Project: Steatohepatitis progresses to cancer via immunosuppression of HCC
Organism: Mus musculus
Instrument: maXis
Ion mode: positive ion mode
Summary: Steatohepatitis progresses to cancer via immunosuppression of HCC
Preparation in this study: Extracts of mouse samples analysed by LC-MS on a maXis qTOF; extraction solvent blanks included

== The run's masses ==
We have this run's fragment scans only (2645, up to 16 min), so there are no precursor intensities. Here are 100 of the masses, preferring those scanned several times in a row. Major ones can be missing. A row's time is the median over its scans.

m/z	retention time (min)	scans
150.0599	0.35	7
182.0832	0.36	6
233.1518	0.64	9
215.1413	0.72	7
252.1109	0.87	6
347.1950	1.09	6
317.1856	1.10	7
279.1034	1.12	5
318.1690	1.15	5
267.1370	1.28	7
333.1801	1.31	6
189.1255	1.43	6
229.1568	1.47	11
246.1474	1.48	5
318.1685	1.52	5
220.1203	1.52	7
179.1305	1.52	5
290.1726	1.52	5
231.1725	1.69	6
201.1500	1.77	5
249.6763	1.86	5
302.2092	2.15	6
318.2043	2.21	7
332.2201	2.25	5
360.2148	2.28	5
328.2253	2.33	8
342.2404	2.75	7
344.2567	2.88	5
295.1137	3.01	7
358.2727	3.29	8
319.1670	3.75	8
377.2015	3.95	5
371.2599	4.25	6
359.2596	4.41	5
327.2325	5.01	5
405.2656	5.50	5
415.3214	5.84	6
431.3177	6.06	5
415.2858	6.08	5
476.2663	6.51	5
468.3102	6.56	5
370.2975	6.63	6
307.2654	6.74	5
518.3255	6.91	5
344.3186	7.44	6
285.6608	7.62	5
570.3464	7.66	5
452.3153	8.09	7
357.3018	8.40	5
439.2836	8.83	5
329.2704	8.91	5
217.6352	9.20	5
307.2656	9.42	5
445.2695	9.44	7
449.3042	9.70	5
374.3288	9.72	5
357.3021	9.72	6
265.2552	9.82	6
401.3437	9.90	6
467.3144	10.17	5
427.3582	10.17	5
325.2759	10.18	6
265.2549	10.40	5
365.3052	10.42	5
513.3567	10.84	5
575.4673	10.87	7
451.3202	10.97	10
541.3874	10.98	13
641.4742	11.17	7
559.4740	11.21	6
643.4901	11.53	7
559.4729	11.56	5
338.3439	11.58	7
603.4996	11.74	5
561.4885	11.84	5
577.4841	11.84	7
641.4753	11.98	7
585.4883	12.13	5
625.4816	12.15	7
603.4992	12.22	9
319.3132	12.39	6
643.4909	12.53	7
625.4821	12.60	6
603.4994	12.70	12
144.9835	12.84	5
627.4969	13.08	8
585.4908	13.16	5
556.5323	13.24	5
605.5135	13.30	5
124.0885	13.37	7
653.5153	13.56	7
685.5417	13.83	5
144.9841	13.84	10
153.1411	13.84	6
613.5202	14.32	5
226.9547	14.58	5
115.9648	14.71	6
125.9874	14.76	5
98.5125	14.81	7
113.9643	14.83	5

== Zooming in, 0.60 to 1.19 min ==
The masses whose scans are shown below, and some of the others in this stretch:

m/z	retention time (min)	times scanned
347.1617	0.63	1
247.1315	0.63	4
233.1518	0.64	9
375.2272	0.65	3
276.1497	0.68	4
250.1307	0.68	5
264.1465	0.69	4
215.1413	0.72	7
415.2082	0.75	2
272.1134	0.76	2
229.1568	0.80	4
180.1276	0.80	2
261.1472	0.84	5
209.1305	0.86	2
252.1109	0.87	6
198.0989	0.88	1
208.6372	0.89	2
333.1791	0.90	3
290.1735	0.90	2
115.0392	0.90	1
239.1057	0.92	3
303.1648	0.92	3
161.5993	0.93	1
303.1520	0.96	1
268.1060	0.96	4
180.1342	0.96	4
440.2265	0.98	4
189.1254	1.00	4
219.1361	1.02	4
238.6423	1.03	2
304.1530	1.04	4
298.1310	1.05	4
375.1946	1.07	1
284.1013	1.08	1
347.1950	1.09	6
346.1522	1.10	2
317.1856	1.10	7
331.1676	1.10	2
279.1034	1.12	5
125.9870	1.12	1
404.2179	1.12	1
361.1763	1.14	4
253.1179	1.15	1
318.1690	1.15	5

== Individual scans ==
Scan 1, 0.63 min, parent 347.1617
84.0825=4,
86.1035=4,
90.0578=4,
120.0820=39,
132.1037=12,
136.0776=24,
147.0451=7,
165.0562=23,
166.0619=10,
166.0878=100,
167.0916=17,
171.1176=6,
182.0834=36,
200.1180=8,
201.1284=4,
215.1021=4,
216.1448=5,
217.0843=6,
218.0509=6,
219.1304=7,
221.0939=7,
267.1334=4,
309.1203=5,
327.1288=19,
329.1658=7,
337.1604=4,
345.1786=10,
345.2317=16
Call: Ion C18H23N2O5+, likely [M+H]+ of C18H22N2O5; structure open. Likely class: Carboxylic acids and derivatives.
Peak formulas, by exact mass: 221.0939 C11H13N2O3+; 217.0843 C8H13N2O5+; 201.1284 C14H17O+; 182.0834 C9H12NO3+; 171.1176 C13H15+; 166.0878 C9H12NO2+; 165.0562 C9H9O3+; 147.0451 C9H7O2+; 136.0776 C8H10NO+; 132.1037 C6H14NO2+; 120.0820 C8H10N+; 84.0825 C5H10N+

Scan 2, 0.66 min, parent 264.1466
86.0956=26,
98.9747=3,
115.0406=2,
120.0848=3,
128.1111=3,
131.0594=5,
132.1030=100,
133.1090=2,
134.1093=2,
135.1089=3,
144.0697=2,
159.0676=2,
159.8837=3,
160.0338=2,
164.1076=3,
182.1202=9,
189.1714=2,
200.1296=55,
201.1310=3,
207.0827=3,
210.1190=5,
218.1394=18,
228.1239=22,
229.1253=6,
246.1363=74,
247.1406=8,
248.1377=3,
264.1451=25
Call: Ion C11H22NO6+, likely [M+H]+ of C11H21NO6; structure open. Likely class: Carboxylic acids and derivatives.
Structure candidates for C11H21NO6 [M+H]+, most likely first: CC(C)CC(NCC(=O)C(O)C(O)CO)C(=O)O: 0.08; CC(C)CC(NC1OC(CO)C(O)C1O)C(=O)O (in silico): 0.03; CC(C)CC(NC(=O)CC(O)C(O)CO)C(=O)O (in silico): 0.03; none of these: 0.86
Peak formulas, by exact mass: 264.1451 precursor; 246.1363 C11H20NO5+ (loss of H2O); 228.1239 C11H18NO4+ (loss of 2 H2O); 218.1394 C10H20NO4+ (loss of CH2O2); 200.1296 C10H18NO3+ (loss of CH2O2 + H2O); 182.1202 C10H16NO2+; 132.1030 C6H14NO2+; 86.0956 C5H12N+

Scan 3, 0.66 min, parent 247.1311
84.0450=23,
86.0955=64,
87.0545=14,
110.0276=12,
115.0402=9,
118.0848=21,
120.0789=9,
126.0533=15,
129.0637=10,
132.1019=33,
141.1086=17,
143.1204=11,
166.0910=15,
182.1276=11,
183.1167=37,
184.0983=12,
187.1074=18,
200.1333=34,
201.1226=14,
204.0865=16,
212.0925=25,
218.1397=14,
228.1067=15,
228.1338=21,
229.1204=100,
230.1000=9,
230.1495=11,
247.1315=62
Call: Ion formula C10H19N2O5+; adduct and structure open. Likely class: Carboxylic acids and derivatives.
Structure candidates for C10H18N2O5 [M+H]+, most likely first: Asp-Ile, CCC(C)C(NC(=O)C(N)CC(=O)O)C(=O)O: 0.15; aspartylleucine, CC(C)CC(NC(=O)C(N)CC(=O)O)C(=O)O: 0.05; beta-Asp-Ile, CCC(C)C(NC(=O)CC(N)C(=O)O)C(=O)O: 0.04; none of these: 0.76
Peak formulas, by exact mass: 247.1315 precursor; 229.1204 C10H17N2O4+ (loss of H2O); 212.0925 C10H14NO4+ (loss of H2O + NH3); 204.0865 C8H14NO5+ (loss of C2H5N); 201.1226 C9H17N2O3+ (loss of CH2O2); 187.1074 C8H15N2O3+ (loss of C2H4O2); 184.0983 C9H14NO3+ (loss of CH5NO2); 143.1204 C7H15N2O+; 132.1019 C6H14NO2+; 115.0402 C5H7O3+; 87.0545 C3H7N2O+; 86.0955 C5H12N+; 84.0450 C4H6NO+

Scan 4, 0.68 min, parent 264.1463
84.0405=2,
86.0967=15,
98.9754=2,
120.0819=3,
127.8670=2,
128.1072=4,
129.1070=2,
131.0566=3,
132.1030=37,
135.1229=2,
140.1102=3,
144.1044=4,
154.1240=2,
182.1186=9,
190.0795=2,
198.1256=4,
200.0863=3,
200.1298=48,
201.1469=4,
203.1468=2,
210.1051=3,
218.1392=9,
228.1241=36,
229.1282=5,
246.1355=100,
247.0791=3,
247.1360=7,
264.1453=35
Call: Ion C11H22NO6+, likely [M+H]+ of C11H21NO6; structure open. Likely class: Carboxylic acids and derivatives.
Structure candidates for C11H21NO6 [M+H]+, most likely first: CC(C)CC(NCC(=O)C(O)C(O)CO)C(=O)O: 0.08; CC(C)CC(NC1OC(CO)C(O)C1O)C(=O)O (in silico): 0.03; CC(C)CC(NC(=O)CC(O)C(O)CO)C(=O)O (in silico): 0.03; none of these: 0.86
Peak formulas, by exact mass: 264.1453 precursor; 246.1355 C11H20NO5+ (loss of H2O); 228.1241 C11H18NO4+ (loss of 2 H2O); 218.1392 C10H20NO4+ (loss of CH2O2); 200.1298 C10H18NO3+ (loss of CH2O2 + H2O); 182.1186 C10H16NO2+; 144.1044 C7H14NO2+; 132.1030 C6H14NO2+; 86.0967 C5H12N+

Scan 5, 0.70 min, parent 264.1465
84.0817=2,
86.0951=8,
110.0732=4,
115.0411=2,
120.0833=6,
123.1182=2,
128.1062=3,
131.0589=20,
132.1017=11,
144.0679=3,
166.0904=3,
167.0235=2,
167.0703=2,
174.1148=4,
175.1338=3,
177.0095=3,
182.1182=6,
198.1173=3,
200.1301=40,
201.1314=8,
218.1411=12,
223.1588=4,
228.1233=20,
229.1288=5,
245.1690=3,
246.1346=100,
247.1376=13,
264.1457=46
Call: Ion C11H22NO6+, likely [M+H]+ of C11H21NO6; structure open. Likely class: Carboxylic acids and derivatives.
Structure candidates for C11H21NO6 [M+H]+, most likely first: CC(C)CC(NCC(=O)C(O)C(O)CO)C(=O)O: 0.19; CC(C)CC(NCC1(O)OCC(O)C1O)C(=O)O (in silico): 0.11; CCC(C)C(NCC(=O)C(O)C(O)CO)C(=O)O: 0.04; none of these: 0.66
Peak formulas, by exact mass: 264.1457 precursor; 246.1346 C11H20NO5+ (loss of H2O); 228.1233 C11H18NO4+ (loss of 2 H2O); 218.1411 C10H20NO4+ (loss of CH2O2); 200.1301 C10H18NO3+ (loss of CH2O2 + H2O); 182.1182 C10H16NO2+; 132.1017 C6H14NO2+; 120.0833 C8H10N+

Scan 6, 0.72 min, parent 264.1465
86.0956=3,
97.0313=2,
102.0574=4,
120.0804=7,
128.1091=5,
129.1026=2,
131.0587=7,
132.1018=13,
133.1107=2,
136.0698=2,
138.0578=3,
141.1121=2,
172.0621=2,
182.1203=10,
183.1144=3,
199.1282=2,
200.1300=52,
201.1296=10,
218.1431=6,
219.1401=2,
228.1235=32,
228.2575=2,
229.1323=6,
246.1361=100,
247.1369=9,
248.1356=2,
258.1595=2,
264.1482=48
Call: Ion C11H22NO6+, likely [M+H]+ of C11H21NO6; structure open. Likely class: Carboxylic acids and derivatives.
Structure candidates for C11H21NO6 [M+H]+, most likely first: CC(C)CC(NCC(=O)C(O)C(O)CO)C(=O)O: 0.19; CC(C)CC(NCC1(O)OCC(O)C1O)C(=O)O (in silico): 0.11; CCC(C)C(NCC(=O)C(O)C(O)CO)C(=O)O: 0.04; none of these: 0.66
Peak formulas, by exact mass: 264.1482 precursor; 246.1361 C11H20NO5+ (loss of H2O); 228.1235 C11H18NO4+ (loss of 2 H2O); 200.1300 C10H18NO3+ (loss of CH2O2 + H2O); 182.1203 C10H16NO2+; 132.1018 C6H14NO2+; 128.1091 C7H14NO+; 120.0804 C8H10N+

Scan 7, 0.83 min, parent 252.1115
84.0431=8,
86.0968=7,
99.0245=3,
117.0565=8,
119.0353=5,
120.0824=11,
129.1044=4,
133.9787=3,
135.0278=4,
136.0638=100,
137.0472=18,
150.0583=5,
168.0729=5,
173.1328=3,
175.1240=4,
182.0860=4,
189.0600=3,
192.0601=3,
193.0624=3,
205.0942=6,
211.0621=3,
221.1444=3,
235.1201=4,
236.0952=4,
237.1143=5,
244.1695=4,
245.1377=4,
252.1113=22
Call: Ion C10H14N5O3+, likely [M+H]+ of C10H13N5O3; structure open.
Structure candidates for C10H13N5O3 [M+H]+, most likely first: cordycepin, Nc1ncnc2c1ncn2C1OC(CO)CC1O: 0.07; 5'-deoxyadenosine, CC1OC(n2cnc3c(N)ncnc32)C(O)C1O: 0.05; Deoxyadenosine, Nc1ncnc2c1ncn2C1CC(O)C(CO)O1: 0.05; Oxetanocin A, Nc1ncnc2c1ncn2C1OC(CO)C1CO: 0.04; none of these: 0.79
Peak formulas, by exact mass: 252.1113 precursor; 137.0472 C5H5N4O+; 120.0824 C8H10N+; 119.0353 C5H3N4+; 117.0565 C5H9O3+

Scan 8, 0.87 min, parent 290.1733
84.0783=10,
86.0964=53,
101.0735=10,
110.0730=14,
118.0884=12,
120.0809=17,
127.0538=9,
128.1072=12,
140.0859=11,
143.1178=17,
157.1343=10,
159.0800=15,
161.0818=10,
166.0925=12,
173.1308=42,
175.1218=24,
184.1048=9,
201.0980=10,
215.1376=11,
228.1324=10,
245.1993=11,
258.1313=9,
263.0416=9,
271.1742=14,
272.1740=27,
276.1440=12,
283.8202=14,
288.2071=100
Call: Ion formula probably C12H24N3O5+. This scan alone may not settle the call.

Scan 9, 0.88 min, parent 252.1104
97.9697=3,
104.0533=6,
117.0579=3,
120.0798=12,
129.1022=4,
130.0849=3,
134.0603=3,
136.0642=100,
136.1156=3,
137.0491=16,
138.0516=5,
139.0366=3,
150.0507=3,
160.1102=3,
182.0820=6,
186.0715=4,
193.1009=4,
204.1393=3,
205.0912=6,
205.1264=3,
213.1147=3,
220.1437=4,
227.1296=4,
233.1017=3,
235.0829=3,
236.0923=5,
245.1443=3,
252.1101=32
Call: Ion C10H14N5O3+, likely [M+H]+ of C10H13N5O3; structure open.
Structure candidates for C10H13N5O3 [M+H]+, most likely first: cordycepin, Nc1ncnc2c1ncn2C1OC(CO)CC1O: 0.07; Oxetanocin A, Nc1ncnc2c1ncn2C1OC(CO)C1CO: 0.04; Deoxyadenosine, Nc1ncnc2c1ncn2C1CC(O)C(CO)O1: 0.03; none of these: 0.86

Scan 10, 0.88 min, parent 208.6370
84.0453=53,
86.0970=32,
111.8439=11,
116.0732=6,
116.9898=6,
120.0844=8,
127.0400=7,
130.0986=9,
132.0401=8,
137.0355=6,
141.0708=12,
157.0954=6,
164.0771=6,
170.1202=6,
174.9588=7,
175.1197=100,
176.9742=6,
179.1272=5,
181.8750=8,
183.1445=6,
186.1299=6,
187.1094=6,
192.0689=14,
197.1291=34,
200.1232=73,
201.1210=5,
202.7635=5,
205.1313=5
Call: No confident formula. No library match.

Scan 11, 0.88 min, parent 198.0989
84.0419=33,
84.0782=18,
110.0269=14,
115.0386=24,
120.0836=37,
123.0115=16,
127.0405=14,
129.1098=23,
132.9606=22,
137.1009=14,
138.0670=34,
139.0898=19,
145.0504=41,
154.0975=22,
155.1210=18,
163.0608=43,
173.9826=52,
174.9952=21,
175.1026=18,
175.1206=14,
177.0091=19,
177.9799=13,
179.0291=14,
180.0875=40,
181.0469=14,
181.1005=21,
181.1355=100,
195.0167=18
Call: Neutral losses: H2O to 180.0875, H2O + NH3 to 163.0608. No confident formula. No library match.

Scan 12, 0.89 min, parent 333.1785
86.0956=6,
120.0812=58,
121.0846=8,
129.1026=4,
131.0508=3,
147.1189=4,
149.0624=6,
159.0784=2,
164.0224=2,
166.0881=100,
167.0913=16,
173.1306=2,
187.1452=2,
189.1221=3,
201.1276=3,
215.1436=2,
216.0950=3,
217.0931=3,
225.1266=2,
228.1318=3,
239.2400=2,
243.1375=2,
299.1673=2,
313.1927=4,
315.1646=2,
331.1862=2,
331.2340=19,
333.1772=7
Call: Ion formula probably C13H25N4O6+. The call may need more than this one scan.
Peak formulas, by exact mass: 333.1772 precursor; 166.0881 C9H12NO2+; 149.0624 C9H9O2+; 129.1026 C6H13N2O+; 120.0812 C8H10N+; 86.0956 C5H12N+

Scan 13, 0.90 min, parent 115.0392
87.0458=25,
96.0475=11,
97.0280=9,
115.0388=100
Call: Ion C5H7O3+, likely [M+H]+ of C5H6O3; structure open.
Structure candidates for C5H6O3 [M+H]+, most likely first: CC1=C(O)C(=O)CO1: 0.16; glutaric anhydride, O=C1CCCC(=O)O1: 0.05; Methylsuccinic anhydride, CC1CC(=O)OC1=O: 0.04; none of these: 0.75
Peak formulas, by exact mass: 115.0388 precursor; 97.0280 C5H5O2+ (loss of H2O); 87.0458 C4H7O2+ (loss of CO)

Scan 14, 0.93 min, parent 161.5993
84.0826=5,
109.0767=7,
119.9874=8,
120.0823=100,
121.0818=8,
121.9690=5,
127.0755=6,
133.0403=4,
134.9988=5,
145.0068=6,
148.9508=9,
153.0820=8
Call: No confident formula. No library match.

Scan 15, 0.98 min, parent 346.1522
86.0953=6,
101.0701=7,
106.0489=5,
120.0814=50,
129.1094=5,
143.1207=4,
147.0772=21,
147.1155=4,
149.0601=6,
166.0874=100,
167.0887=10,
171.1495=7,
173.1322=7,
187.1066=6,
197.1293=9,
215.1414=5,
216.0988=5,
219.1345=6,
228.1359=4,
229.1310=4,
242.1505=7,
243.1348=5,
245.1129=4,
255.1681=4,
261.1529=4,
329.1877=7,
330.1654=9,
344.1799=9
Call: Ion formula probably C15H24NO8+. This ion alone may not settle the call.
Peak formulas, by exact mass: 173.1322 C13H17+; 166.0874 C9H12NO2+; 149.0601 C9H9O2+; 120.0814 C8H10N+; 106.0489 C3H8NO3+; 86.0953 C5H12N+

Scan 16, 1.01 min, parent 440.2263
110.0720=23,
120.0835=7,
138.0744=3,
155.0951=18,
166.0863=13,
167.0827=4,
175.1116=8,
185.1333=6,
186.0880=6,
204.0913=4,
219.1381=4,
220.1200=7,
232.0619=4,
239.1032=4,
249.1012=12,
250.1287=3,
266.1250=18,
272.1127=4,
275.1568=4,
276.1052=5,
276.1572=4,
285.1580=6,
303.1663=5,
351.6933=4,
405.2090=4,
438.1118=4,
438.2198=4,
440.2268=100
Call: Ion formula probably C18H30N7O6+. This scan alone may not settle the call.
Peak formulas, by exact mass: 303.1663 C12H23N4O5+; 285.1580 C12H21N4O4+; 276.1052 C7H14N7O5+; 249.1012 C11H13N4O3+; 186.0880 C7H12N3O3+; 167.0827 C8H11N2O2+; 110.0720 C5H8N3+

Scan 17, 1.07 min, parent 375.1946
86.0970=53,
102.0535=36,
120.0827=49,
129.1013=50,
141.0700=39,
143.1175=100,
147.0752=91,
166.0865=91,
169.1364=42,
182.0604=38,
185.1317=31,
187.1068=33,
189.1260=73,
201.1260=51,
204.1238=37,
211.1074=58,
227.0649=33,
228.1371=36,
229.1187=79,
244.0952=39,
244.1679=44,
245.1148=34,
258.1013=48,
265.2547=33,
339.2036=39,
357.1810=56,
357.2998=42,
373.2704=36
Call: Ion formula probably C20H27N2O5+.
Peak formulas, by exact mass: 357.1810 C20H25N2O4+ (loss of H2O); 245.1148 C10H17N2O5+; 229.1187 C10H17N2O4+; 211.1074 C10H15N2O3+; 204.1238 C9H18NO4+; 201.1260 C9H17N2O3+; 189.1260 C8H17N2O3+; 185.1317 C9H17N2O2+; 182.0604 C12H8NO+; 169.1364 C9H17N2O+; 166.0865 C9H12NO2+; 143.1175 C7H15N2O+; 141.0700 C11H9+; 120.0827 C8H10N+; 86.0970 C5H12N+

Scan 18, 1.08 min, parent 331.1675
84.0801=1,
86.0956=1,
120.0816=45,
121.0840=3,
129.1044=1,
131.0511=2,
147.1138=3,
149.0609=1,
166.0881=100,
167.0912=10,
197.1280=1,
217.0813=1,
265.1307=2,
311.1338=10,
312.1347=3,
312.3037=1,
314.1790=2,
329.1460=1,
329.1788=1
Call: Ion formula C18H23N2O4+; adduct and structure open.
Peak formulas, by exact mass: 166.0881 C9H12NO2+; 120.0816 C8H10N+

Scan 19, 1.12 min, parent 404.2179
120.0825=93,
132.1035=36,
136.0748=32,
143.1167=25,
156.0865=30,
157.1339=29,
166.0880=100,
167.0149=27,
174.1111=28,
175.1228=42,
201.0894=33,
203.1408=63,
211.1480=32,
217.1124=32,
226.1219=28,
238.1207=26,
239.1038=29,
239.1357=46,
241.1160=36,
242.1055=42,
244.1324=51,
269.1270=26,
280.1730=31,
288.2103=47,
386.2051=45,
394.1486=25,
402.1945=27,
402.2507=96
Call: Neutral losses: H2O to 386.2051. No confident formula. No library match.

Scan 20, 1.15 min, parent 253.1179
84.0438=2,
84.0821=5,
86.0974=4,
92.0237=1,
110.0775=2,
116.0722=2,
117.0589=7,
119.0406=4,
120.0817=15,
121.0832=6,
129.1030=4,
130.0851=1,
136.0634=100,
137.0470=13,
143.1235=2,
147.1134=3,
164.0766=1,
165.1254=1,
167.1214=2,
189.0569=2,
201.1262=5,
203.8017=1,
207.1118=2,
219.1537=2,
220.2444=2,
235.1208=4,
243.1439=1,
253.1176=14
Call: Ion formula probably C12H17N2O4+. This scan alone may not settle the call.
Peak formulas, by exact mass: 253.1176 precursor; 129.1030 C6H13N2O+; 120.0817 C8H10N+; 84.0821 C5H10N+

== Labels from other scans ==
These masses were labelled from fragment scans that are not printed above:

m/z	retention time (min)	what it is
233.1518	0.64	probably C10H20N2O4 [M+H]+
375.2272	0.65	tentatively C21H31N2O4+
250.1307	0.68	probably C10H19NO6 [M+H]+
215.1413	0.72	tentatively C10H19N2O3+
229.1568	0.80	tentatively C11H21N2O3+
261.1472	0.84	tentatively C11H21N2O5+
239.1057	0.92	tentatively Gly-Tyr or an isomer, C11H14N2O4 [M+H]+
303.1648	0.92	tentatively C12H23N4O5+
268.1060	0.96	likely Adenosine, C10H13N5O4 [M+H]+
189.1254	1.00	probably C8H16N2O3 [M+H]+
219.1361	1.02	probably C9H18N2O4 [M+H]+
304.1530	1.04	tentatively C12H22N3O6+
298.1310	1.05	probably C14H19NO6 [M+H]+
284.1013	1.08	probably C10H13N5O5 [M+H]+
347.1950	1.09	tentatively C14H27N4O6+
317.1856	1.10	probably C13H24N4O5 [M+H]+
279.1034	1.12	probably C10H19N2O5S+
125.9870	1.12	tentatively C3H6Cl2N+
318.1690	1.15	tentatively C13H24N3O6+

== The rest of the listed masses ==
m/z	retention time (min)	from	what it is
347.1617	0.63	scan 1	probably C18H22N2O5 [M+H]+
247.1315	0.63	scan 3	C10H19N2O5+
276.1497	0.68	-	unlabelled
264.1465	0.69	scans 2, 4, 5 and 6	probably C11H21NO6 [M+H]+
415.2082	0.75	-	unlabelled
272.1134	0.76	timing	probably [M+Na]+ of the molecule that gives 250.1307 (C10H19NO6)
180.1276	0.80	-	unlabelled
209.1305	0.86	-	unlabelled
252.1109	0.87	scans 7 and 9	probably C10H13N5O3 [M+H]+
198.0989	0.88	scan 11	unlabelled
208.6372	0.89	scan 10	unlabelled
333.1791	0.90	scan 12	tentatively C13H25N4O6+
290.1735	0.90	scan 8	tentatively C12H24N3O5+
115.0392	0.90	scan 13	probably C5H6O3 [M+H]+
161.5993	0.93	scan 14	unlabelled
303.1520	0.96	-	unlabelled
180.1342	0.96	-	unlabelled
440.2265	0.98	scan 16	tentatively C18H30N7O6+
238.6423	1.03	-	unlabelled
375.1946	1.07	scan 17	tentatively C20H27N2O5+
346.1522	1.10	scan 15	tentatively C15H24NO8+
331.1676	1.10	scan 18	C18H23N2O4+
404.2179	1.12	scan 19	unlabelled
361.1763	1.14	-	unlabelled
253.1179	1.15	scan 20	tentatively C12H17N2O4+

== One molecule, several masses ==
- At 0.68 min, 2 masses probably come from one molecule, C10H19NO6: 250.1307 [M+H]+ and 272.1134 [M+Na]+.